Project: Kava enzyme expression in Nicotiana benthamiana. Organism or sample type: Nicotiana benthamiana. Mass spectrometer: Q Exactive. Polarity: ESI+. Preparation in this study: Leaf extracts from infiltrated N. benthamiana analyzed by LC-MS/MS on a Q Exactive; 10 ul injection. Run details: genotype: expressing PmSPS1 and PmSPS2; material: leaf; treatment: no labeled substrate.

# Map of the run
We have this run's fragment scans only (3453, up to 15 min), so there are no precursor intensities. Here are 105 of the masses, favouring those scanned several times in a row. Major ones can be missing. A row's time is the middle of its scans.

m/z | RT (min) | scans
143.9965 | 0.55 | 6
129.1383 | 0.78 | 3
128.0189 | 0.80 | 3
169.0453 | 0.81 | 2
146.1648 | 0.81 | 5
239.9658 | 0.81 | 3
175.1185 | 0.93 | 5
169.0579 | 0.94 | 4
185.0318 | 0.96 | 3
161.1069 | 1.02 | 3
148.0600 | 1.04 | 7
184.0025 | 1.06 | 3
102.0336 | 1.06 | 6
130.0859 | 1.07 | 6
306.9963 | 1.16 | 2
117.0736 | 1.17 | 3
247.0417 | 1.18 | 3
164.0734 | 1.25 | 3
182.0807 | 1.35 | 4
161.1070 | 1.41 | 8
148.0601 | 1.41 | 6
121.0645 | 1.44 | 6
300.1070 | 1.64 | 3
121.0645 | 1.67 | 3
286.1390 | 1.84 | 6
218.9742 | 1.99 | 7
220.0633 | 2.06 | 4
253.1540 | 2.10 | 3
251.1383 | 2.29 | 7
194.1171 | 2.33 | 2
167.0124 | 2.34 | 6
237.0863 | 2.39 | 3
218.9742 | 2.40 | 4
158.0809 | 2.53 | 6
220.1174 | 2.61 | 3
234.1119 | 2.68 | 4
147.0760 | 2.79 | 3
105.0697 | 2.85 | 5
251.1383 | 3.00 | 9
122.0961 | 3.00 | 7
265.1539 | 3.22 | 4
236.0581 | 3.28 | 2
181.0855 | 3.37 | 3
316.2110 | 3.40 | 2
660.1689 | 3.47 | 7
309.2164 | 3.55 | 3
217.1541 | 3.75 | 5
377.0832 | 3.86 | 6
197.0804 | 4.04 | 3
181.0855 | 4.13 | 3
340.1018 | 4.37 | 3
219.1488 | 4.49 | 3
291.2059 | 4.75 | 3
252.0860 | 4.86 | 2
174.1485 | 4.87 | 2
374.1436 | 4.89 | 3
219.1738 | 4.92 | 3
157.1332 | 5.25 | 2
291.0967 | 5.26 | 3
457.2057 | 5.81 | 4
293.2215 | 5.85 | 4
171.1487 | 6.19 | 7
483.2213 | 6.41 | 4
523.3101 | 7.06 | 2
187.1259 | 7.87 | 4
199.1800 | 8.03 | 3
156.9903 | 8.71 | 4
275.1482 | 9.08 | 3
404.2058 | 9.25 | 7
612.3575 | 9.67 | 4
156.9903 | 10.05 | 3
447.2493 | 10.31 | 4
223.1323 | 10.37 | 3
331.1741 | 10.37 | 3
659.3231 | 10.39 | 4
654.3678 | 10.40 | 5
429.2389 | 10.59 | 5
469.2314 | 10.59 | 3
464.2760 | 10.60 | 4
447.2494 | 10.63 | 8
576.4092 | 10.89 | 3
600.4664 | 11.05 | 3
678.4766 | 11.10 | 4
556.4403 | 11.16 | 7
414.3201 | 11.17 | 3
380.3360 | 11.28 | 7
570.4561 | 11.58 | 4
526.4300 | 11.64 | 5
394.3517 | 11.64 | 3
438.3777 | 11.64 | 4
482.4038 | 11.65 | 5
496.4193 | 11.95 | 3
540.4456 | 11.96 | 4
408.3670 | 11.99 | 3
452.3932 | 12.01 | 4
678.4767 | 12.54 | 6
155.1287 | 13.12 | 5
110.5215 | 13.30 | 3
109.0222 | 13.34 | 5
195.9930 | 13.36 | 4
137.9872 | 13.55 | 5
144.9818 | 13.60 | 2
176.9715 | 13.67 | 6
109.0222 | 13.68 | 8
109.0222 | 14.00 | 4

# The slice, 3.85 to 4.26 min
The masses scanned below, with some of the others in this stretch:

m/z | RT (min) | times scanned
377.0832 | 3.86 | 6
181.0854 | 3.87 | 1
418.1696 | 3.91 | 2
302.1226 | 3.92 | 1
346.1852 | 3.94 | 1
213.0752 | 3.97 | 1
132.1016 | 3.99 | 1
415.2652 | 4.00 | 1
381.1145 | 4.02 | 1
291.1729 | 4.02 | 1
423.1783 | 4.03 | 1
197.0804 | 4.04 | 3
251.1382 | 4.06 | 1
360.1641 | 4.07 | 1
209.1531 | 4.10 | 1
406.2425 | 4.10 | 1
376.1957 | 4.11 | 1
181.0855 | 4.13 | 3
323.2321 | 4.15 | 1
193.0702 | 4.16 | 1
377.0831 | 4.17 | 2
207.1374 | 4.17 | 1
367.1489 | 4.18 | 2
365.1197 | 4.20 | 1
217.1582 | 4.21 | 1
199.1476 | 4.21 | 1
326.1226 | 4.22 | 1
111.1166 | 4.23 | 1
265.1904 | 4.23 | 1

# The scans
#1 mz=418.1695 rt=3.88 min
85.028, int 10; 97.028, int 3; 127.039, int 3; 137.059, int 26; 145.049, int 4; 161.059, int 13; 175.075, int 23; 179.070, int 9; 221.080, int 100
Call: Ion C18H28NO10+, likely [M+NH4]+ of C18H24O10; structure open.
Annotated peaks: m/z 85.028 C4H5O2+; m/z 137.059 C8H9O2+; m/z 145.049 C6H9O4+; m/z 161.059 C10H9O2+; m/z 175.075 C11H11O2+; m/z 179.070 C10H11O3+; m/z 221.080 C12H13O4+

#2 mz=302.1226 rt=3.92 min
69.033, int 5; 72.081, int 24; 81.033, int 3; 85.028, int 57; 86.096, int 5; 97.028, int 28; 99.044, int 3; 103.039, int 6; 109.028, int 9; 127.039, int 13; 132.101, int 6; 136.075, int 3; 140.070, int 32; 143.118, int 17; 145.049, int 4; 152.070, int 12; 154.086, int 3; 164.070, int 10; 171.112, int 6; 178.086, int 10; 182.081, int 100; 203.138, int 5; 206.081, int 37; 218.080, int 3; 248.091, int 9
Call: Ion C13H20NO7+, likely [M+H]+ of C13H19NO7; structure open.
Chance of each structure for C13H19NO7 [M+H]+: 35% CCC1=C(C)C(=O)N(C2OC(CO)C(O)C(O)C2O)C1=O; 65% not listed
Annotated peaks: m/z 69.033 C4H5O+; m/z 72.081 C4H10N+; m/z 85.028 C4H5O2+; m/z 86.096 C5H12N+; m/z 97.028 C5H5O2+; m/z 103.039 C4H7O3+; m/z 109.028 C6H5O2+; m/z 127.039 C6H7O3+; m/z 132.101 C6H14NO2+; m/z 140.070 C7H10NO2+; m/z 152.070 C8H10NO2+; m/z 164.070 C9H10NO2+; m/z 178.086 C10H12NO2+; m/z 182.081 C9H12NO3+; m/z 206.081 C11H12NO3+; m/z 248.091 C13H14NO4+

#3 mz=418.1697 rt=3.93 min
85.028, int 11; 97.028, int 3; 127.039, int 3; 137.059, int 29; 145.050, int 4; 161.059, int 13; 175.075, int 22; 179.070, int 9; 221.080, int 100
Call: Ion C18H28NO10+, likely [M+NH4]+ of C18H24O10; structure open.
Annotated peaks: m/z 85.028 C4H5O2+; m/z 137.059 C8H9O2+; m/z 161.059 C10H9O2+; m/z 175.075 C11H11O2+; m/z 179.070 C10H11O3+; m/z 221.080 C12H13O4+

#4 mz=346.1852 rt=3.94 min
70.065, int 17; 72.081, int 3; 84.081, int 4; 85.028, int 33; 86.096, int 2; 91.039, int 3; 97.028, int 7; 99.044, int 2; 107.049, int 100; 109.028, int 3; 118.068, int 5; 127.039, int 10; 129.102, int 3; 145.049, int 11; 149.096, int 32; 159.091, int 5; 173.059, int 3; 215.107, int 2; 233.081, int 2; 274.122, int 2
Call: Ion formula C16H28NO7+; adduct and structure open. Likely class: Fatty Acyls.
Annotated peaks: m/z 85.028 C4H5O2+; m/z 97.028 C5H5O2+; m/z 107.049 C7H7O+; m/z 127.039 C6H7O3+; m/z 145.049 C6H9O4+; m/z 149.096 C10H13O+

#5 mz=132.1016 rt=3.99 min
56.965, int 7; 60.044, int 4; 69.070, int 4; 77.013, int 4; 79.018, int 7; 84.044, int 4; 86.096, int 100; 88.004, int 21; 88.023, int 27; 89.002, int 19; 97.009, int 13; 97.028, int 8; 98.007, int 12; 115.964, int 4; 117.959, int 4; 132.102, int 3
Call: Ion C6H14NO2+, likely [M+H]+ of C6H13NO2; structure open. Likely class: Carboxylic acids and derivatives.
Chance of each structure for C6H13NO2 [M+H]+: 32% Leucine, CC(C)CC(N)C(=O)O; 9% Isoleucine, CCC(C)C(N)C(=O)O; 59% not listed
Annotated peaks: m/z 69.070 C5H9+; m/z 84.044 C4H6NO+; m/z 86.096 C5H12N+; m/z 132.102 C6H14NO2+ (precursor)

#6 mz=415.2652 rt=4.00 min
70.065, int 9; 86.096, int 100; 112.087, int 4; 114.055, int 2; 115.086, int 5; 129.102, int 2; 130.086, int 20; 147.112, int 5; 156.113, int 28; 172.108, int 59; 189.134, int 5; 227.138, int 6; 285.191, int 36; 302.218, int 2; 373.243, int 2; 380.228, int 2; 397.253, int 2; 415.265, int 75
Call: Ion C18H35N6O5+, likely [M+H]+ of C18H34N6O5; structure open. Likely class: Polypeptides.
Annotated peaks: m/z 70.065 C4H8N+; m/z 86.096 C5H12N+; m/z 115.086 C5H11N2O+; m/z 130.086 C6H12NO2+; m/z 147.112 C6H15N2O2+; m/z 156.113 C7H14N3O+; m/z 172.108 C7H14N3O2+; m/z 189.134 C7H17N4O2+; m/z 227.138 C11H19N2O3+; m/z 285.191 C13H25N4O3+; m/z 415.265 C18H35N6O5+ (precursor)

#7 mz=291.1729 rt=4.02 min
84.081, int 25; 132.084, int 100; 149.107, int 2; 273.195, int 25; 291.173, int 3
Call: Ion C13H27N2O3S+, likely [M+H]+ of C13H26N2O3S; structure open. Likely class: Carboxylic acids and derivatives.
Annotated peaks: m/z 84.081 C5H10N+; m/z 132.084 C6H14NS+; m/z 291.173 C13H27N2O3S+ (precursor)

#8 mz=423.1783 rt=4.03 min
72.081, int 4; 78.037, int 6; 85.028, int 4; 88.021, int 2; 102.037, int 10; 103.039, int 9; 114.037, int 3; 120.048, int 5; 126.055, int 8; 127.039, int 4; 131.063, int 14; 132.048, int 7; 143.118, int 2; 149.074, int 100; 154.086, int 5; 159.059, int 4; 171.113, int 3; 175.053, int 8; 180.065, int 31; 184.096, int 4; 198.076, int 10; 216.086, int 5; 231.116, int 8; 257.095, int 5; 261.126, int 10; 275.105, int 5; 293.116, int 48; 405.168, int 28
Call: Ion C17H31N2O8S+, likely [M+H]+ of C17H30N2O8S; structure open.
Chance of each structure for C17H30N2O8S [M+H]+: 11% CC(C)(CO)C(O)C(=O)NCCC(=O)NCCSC(=O)CC(O)CCC(=O)O; 5% CC(O)(CC(=O)O)CC(=O)SCCNC(=O)CCNC(=O)C(O)C(C)(C)CO (in silico); 84% not listed
Annotated peaks: m/z 72.081 C4H10N+; m/z 78.037 C2H8NS+; m/z 102.037 C4H8NS+; m/z 103.039 C4H7O3+; m/z 120.048 C4H10NOS+; m/z 126.055 C6H8NO2+; m/z 127.039 C6H7O3+; m/z 131.063 C5H11N2S+; m/z 132.048 C5H10NOS+; m/z 149.074 C5H13N2OS+; m/z 154.086 C8H12NO2+; m/z 180.065 C9H10NO3+; m/z 184.096 C9H14NO3+; m/z 198.076 C9H12NO4+; m/z 216.086 C9H14NO5+; m/z 231.116 C10H19N2O2S+; m/z 257.095 C11H17N2O3S+; m/z 261.126 C11H21N2O3S+; m/z 275.105 C11H19N2O4S+; m/z 293.116 C11H21N2O5S+; m/z 405.168 C17H29N2O7S+

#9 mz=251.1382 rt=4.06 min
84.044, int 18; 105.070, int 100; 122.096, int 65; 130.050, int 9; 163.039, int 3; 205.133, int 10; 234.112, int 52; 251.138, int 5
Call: Ion C13H19N2O3+, likely [M+H]+ of C13H18N2O3; structure open. Likely class: Carboxylic acids and derivatives.
Chance of each structure for C13H18N2O3 [M+H]+: 23% 2-amino-5-oxo-5-(2-phenylethylamino)pentanoic acid, NC(CCC(=O)NCCc1ccccc1)C(=O)O (in silico); 77% not listed
Annotated peaks: m/z 84.044 C4H6NO+; m/z 105.070 C8H9+; m/z 122.096 C8H12N+; m/z 130.050 C5H8NO3+; m/z 205.133 C12H17N2O+; m/z 234.112 C13H16NO3+; m/z 251.138 C13H19N2O3+ (precursor)

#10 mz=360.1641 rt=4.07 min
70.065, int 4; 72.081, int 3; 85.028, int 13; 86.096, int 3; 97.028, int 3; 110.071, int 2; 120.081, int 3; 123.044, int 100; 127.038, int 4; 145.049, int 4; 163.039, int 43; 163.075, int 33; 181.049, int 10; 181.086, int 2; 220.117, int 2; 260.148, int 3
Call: Ion C16H26NO8+, likely [M+NH4]+ of C16H22O8; structure open. Likely class: Organooxygen compounds.
Chance of each structure for C16H22O8 [M+NH4]+: 16% Myzodendrone, CC(=O)CCc1ccc(O)c(OC2OC(CO)C(O)C(O)C2O)c1; 8% CC(=O)CCc1ccc(OC2OC(CO)C(O)C(O)C2O)c(O)c1; 76% not listed
Annotated peaks: m/z 85.028 C4H5O2+; m/z 123.044 C7H7O2+; m/z 127.038 C6H7O3+; m/z 145.049 C6H9O4+; m/z 163.039 C9H7O3+; m/z 163.075 C10H11O2+; m/z 181.049 C9H9O4+

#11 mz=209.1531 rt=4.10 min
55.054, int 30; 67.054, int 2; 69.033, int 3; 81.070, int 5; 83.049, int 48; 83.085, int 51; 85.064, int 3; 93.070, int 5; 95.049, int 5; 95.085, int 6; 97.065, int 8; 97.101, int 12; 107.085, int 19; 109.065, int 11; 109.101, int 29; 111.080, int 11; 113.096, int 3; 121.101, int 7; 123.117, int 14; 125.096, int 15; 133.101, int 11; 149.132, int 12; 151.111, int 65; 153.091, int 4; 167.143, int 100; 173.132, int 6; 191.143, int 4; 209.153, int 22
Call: Ion formula C13H21O2+; adduct and structure open.
Annotated peaks: m/z 55.054 C4H7+; m/z 81.070 C6H9+; m/z 83.049 C5H7O+; m/z 83.085 C6H11+; m/z 93.070 C7H9+; m/z 95.049 C6H7O+; m/z 95.085 C7H11+; m/z 97.065 C6H9O+; m/z 97.101 C7H13+; m/z 107.085 C8H11+; m/z 109.065 C7H9O+; m/z 109.101 C8H13+; m/z 111.080 C7H11O+; m/z 121.101 C9H13+; m/z 123.117 C9H15+; m/z 125.096 C8H13O+; m/z 133.101 C10H13+; m/z 149.132 C11H17+; m/z 151.111 C10H15O+; m/z 153.091 C9H13O2+; m/z 167.143 C11H19O+; m/z 173.132 C13H17+; m/z 191.143 C13H19O+; m/z 209.153 C13H21O2+ (precursor)

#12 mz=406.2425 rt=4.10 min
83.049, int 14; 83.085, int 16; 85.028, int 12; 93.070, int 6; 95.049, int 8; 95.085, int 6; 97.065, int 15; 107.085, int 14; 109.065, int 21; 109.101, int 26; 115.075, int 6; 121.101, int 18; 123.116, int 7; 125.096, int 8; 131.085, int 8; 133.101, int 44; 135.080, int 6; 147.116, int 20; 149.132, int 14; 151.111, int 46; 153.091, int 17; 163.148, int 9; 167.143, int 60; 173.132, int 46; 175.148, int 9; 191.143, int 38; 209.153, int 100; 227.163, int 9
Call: Ion C19H36NO8+, likely [M+NH4]+ of C19H32O8; structure open. Likely class: Prenol lipids.
Annotated peaks: m/z 83.049 C5H7O+; m/z 83.085 C6H11+; m/z 85.028 C4H5O2+; m/z 93.070 C7H9+; m/z 95.049 C6H7O+; m/z 95.085 C7H11+; m/z 97.065 C6H9O+; m/z 107.085 C8H11+; m/z 109.065 C7H9O+; m/z 109.101 C8H13+; m/z 115.075 C6H11O2+; m/z 121.101 C9H13+; m/z 123.116 C9H15+; m/z 125.096 C8H13O+; m/z 131.085 C10H11+; m/z 133.101 C10H13+; m/z 135.080 C9H11O+; m/z 147.116 C11H15+; m/z 149.132 C11H17+; m/z 151.111 C10H15O+; m/z 153.091 C9H13O2+; m/z 163.148 C12H19+; m/z 167.143 C11H19O+; m/z 173.132 C13H17+; m/z 175.148 C13H19+; m/z 191.143 C13H19O+; m/z 209.153 C13H21O2+; m/z 227.163 C13H23O3+

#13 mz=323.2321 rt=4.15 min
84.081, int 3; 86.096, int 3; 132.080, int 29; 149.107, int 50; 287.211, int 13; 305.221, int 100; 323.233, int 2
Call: Ion C18H31N2O3+, likely [M+H]+ of C18H30N2O3; structure open. Likely class: Pyridines and derivatives.
Annotated peaks: m/z 132.080 C9H10N+; m/z 149.107 C9H13N2+; m/z 287.211 C18H27N2O+; m/z 305.221 C18H29N2O2+; m/z 323.233 C18H31N2O3+ (precursor)

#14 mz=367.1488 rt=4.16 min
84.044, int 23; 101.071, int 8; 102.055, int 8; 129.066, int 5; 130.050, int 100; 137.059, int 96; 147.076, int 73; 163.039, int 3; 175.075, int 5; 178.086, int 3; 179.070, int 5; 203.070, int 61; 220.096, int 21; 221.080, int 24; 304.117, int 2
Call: Ion C17H23N2O7+, likely [M+H]+ of C17H22N2O7; structure open.
Annotated peaks: m/z 84.044 C4H6NO+; m/z 101.071 C4H9N2O+; m/z 102.055 C4H8NO2+; m/z 129.066 C5H9N2O2+; m/z 130.050 C5H8NO3+; m/z 137.059 C8H9O2+; m/z 147.076 C5H11N2O3+; m/z 175.075 C11H11O2+; m/z 179.070 C10H11O3+; m/z 203.070 C12H11O3+; m/z 220.096 C12H14NO3+; m/z 221.080 C12H13O4+

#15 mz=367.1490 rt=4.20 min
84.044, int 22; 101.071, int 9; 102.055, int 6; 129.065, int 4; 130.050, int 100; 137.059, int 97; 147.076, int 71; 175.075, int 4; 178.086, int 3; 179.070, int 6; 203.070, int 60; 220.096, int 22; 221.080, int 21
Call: Ion C17H23N2O7+, likely [M+H]+ of C17H22N2O7; structure open.
Annotated peaks: m/z 84.044 C4H6NO+; m/z 101.071 C4H9N2O+; m/z 102.055 C4H8NO2+; m/z 130.050 C5H8NO3+; m/z 137.059 C8H9O2+; m/z 147.076 C5H11N2O3+; m/z 175.075 C11H11O2+; m/z 179.070 C10H11O3+; m/z 203.070 C12H11O3+; m/z 220.096 C12H14NO3+; m/z 221.080 C12H13O4+

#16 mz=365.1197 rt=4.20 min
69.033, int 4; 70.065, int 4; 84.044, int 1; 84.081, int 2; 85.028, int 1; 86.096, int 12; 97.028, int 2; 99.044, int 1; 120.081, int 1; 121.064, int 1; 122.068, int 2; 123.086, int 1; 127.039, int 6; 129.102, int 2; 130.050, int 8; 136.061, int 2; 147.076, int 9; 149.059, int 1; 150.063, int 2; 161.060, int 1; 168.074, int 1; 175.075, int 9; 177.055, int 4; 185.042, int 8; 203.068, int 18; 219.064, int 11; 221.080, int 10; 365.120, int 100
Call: Candidate ion formulas, none certain: C14H17N6O6+ 0.38. Mass differences fit C6H10O5 to 203.068. Small ions: 147.076 C5H11N2O3+, 136.061 C5H6N5+, 130.050 C5H8NO3+, 129.102 C6H13N2O+, 127.039 C6H7O3+, 121.064 C8H9O+, 120.081 C8H10N+, 99.044 C5H7O2+, 97.028 C5H5O2+, 86.096 C5H12N+, 85.028 C4H5O2+, 84.081 C5H10N+, 84.044 C4H6NO+, 70.065 C4H8N+, 69.033 C4H5O+. Possible markers: 86.096 (leucine or isoleucine immonium), 70.065 (proline immonium).

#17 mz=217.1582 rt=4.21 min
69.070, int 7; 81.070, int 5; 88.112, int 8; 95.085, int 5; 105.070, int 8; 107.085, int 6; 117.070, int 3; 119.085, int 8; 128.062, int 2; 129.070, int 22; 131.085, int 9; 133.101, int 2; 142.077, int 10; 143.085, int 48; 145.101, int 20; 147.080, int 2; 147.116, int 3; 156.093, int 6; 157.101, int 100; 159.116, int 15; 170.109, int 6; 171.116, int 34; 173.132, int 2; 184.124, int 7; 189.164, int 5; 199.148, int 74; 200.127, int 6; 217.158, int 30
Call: Ion formula C15H21O+; adduct and structure open. Likely class: Prenol lipids.
Annotated peaks: m/z 69.070 C5H9+; m/z 81.070 C6H9+; m/z 95.085 C7H11+; m/z 105.070 C8H9+; m/z 107.085 C8H11+; m/z 119.085 C9H11+; m/z 129.070 C10H9+; m/z 131.085 C10H11+; m/z 143.085 C11H11+; m/z 145.101 C11H13+; m/z 157.101 C12H13+; m/z 159.116 C12H15+; m/z 171.116 C13H15+; m/z 189.164 C14H21+; m/z 199.148 C15H19+; m/z 217.158 C15H21O+ (precursor)

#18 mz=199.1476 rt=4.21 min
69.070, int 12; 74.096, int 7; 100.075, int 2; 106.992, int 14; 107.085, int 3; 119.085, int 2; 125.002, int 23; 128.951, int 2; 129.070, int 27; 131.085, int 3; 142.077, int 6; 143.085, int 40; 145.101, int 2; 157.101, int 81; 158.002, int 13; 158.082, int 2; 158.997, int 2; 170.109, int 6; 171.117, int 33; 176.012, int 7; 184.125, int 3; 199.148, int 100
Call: Ion formula C15H19+; adduct and structure open.
Annotated peaks: m/z 69.070 C5H9+; m/z 129.070 C10H9+; m/z 143.085 C11H11+; m/z 157.101 C12H13+; m/z 171.117 C13H15+; m/z 199.148 C15H19+ (precursor)

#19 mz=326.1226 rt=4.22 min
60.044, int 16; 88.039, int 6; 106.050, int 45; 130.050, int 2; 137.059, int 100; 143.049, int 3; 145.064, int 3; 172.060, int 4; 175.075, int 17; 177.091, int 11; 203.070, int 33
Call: Ion C15H20NO7+, likely [M+H]+ of C15H19NO7; structure open.
Chance of each structure for C15H19NO7 [M+H]+: 13% COc1cc(CCC(=O)CC(=O)NC(CO)C(=O)O)ccc1O (in silico); 87% not listed
Annotated peaks: m/z 60.044 C2H6NO+; m/z 88.039 C3H6NO2+; m/z 106.050 C3H8NO3+; m/z 137.059 C8H9O2+; m/z 175.075 C11H11O2+; m/z 177.091 C11H13O2+; m/z 203.070 C12H11O3+

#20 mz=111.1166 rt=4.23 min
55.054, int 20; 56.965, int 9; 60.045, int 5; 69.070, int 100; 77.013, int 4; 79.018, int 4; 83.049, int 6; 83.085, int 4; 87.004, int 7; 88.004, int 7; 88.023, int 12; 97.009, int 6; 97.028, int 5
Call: Ion formula C8H15+; adduct and structure open.
Annotated peaks: m/z 55.054 C4H7+; m/z 69.070 C5H9+

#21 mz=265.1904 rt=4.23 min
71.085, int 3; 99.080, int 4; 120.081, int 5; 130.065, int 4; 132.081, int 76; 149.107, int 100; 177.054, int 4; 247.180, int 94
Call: Ion formula C15H25N2O2+; adduct and structure open.
Annotated peaks: m/z 120.081 C8H10N+; m/z 130.065 C9H8N+; m/z 132.081 C9H10N+; m/z 149.107 C9H13N2+; m/z 247.180 C15H23N2O+

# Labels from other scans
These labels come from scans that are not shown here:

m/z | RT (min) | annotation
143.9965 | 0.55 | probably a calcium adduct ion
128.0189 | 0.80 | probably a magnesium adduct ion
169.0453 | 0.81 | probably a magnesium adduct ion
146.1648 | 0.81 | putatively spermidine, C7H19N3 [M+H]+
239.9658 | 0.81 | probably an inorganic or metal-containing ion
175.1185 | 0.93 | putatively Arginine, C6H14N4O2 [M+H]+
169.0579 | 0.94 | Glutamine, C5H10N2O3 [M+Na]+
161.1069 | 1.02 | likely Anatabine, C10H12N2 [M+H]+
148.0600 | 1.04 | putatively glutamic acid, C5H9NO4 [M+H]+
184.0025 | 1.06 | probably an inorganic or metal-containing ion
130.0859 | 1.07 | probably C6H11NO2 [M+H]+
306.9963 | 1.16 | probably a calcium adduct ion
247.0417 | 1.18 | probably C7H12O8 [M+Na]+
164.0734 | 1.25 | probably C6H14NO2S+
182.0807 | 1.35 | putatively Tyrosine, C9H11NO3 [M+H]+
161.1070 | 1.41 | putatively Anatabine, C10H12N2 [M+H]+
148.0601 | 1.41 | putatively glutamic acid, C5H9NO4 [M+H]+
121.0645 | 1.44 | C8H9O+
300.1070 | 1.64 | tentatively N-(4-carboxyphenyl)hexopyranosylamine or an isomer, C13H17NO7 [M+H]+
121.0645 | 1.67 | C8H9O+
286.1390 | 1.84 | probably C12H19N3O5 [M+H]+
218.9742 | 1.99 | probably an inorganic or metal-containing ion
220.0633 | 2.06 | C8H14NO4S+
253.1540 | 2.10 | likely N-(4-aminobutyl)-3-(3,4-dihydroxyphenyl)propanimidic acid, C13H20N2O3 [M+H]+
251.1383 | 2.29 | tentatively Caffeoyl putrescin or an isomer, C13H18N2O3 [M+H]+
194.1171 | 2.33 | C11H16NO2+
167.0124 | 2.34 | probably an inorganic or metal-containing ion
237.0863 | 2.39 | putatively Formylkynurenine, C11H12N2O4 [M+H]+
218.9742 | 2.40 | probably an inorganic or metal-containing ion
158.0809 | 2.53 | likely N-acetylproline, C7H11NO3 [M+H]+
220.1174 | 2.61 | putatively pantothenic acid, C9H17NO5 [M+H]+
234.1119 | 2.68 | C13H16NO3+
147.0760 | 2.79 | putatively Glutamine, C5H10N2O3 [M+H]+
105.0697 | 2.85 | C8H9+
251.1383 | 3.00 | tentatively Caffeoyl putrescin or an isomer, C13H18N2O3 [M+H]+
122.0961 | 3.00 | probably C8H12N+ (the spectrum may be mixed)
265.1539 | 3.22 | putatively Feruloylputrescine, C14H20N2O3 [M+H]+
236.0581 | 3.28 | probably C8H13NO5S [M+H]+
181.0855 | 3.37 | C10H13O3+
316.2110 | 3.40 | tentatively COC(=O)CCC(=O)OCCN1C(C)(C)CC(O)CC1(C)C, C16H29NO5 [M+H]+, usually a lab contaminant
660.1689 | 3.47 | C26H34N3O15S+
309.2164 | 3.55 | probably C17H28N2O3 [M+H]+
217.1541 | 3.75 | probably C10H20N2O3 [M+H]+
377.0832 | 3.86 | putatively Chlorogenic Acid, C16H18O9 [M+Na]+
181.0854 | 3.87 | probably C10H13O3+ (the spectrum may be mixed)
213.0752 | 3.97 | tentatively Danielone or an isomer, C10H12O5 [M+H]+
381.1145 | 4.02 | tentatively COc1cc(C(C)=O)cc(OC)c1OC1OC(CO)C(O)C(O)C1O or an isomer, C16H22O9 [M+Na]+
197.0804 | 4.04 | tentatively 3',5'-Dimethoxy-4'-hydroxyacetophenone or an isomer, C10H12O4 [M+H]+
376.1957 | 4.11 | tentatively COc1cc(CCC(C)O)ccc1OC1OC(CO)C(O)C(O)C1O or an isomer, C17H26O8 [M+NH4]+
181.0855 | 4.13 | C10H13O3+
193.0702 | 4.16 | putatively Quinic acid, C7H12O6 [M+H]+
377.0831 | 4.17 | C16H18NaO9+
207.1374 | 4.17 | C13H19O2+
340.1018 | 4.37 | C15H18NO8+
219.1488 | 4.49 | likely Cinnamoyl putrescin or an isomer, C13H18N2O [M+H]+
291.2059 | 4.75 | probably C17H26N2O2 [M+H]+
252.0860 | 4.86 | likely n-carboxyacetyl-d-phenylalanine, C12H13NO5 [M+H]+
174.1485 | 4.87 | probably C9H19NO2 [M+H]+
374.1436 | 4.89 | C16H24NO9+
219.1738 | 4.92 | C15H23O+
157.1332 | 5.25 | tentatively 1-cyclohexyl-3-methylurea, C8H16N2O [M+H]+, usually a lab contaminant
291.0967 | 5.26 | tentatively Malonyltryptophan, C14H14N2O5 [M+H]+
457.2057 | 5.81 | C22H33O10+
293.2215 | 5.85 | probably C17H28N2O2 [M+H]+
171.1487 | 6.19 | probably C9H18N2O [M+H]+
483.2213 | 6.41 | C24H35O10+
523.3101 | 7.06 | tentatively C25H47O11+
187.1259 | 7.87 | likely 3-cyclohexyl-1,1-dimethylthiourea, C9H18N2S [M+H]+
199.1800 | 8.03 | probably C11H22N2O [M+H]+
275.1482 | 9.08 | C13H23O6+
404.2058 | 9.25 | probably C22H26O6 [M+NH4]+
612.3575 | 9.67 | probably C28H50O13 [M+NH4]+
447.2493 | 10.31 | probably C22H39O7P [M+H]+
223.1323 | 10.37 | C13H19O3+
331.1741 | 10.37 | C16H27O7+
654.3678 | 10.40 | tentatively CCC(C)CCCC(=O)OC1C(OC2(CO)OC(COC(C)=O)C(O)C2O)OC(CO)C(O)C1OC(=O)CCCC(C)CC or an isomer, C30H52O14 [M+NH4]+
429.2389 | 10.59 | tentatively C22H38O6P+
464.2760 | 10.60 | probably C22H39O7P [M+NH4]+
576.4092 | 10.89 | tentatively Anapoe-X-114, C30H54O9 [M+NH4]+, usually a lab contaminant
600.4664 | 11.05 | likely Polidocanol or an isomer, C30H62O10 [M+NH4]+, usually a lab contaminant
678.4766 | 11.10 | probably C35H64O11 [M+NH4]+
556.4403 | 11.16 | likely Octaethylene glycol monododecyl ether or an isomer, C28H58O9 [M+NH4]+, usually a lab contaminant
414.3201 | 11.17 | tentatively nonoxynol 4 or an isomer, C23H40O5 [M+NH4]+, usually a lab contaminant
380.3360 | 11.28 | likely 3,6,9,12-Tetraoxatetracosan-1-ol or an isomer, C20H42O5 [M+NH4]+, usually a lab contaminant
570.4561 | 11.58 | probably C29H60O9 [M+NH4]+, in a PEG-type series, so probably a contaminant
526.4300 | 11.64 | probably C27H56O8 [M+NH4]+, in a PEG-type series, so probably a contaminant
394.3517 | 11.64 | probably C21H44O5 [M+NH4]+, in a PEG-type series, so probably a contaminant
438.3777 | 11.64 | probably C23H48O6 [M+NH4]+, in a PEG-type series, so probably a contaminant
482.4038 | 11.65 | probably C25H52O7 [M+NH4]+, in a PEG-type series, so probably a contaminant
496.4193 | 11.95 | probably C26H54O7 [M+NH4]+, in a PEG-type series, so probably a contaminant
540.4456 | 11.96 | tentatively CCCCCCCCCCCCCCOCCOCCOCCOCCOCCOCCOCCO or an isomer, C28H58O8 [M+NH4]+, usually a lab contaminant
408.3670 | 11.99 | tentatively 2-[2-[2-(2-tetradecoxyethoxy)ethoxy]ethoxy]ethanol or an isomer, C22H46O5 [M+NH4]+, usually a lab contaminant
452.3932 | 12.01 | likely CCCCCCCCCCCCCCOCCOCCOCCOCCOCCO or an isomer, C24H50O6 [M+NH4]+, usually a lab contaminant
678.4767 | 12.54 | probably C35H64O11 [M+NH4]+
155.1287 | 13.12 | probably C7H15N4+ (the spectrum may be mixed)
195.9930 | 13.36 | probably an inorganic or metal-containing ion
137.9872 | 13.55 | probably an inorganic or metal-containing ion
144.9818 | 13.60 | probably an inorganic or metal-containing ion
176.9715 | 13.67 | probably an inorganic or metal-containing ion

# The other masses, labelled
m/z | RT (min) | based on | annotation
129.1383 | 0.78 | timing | probably [M+H-NH3]+ of the molecule that gives 146.1648 (putatively spermidine)
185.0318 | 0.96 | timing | probably [M+K]+ of the molecule that gives 169.0579 (Glutamine)
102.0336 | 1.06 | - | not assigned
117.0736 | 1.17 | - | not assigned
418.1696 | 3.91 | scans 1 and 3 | probably C18H24O10 [M+NH4]+
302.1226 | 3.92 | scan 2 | probably C13H19NO7 [M+H]+
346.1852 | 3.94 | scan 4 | C16H28NO7+
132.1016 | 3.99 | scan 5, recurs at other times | probably C6H13NO2 [M+H]+ (perhaps background, or a peak's tail)
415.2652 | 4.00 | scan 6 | probably C18H34N6O5 [M+H]+
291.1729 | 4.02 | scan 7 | probably C13H26N2O3S [M+H]+
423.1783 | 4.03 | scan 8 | probably C17H30N2O8S [M+H]+
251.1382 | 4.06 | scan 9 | probably C13H18N2O3 [M+H]+
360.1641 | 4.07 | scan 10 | probably C16H22O8 [M+NH4]+
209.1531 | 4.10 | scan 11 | C13H21O2+
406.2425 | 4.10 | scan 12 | probably C19H32O8 [M+NH4]+
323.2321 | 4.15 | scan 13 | probably C18H30N2O3 [M+H]+
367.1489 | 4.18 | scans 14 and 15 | probably C17H22N2O7 [M+H]+
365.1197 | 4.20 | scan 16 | not assigned
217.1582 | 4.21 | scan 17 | C15H21O+
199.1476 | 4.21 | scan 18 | C15H19+
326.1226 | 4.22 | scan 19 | probably C15H19NO7 [M+H]+
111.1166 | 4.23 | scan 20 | C8H15+
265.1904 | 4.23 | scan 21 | C15H25N2O2+
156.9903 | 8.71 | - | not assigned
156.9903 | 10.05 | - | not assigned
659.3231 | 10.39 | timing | probably [M+Na]+ of the molecule that gives 654.3678 (C30H52O14)
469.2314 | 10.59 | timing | probably [M+Na]+ of the molecule that gives 464.2760 (C22H39O7P)
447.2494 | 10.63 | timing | probably [M+H]+ of the molecule that gives 464.2760 (C22H39O7P)
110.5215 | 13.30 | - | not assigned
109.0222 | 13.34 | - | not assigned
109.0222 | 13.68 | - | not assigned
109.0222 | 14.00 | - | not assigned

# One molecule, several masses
- At 0.81 min, 2 masses probably come from one molecule, putatively spermidine (C7H19N3): 146.1648 [M+H]+ and 129.1383 [M+H-NH3]+.
- At 0.94 min, 2 masses probably come from one molecule, Glutamine (C5H10N2O3): 169.0579 [M+Na]+ and 185.0318 [M+K]+.
- At 10.40 min, 2 masses probably come from one molecule, tentatively CCC(C)CCCC(=O)OC1C(OC2(CO)OC(COC(C)=O)C(O)C2O)OC(CO)C(O)C1OC(=O)CCCC(C)CC or an isomer (C30H52O14): 654.3678 [M+NH4]+ and 659.3231 [M+Na]+.
- At 10.60 min, 3 masses probably come from one molecule, C22H39O7P: 464.2760 [M+NH4]+, 447.2494 [M+H]+ and 469.2314 [M+Na]+.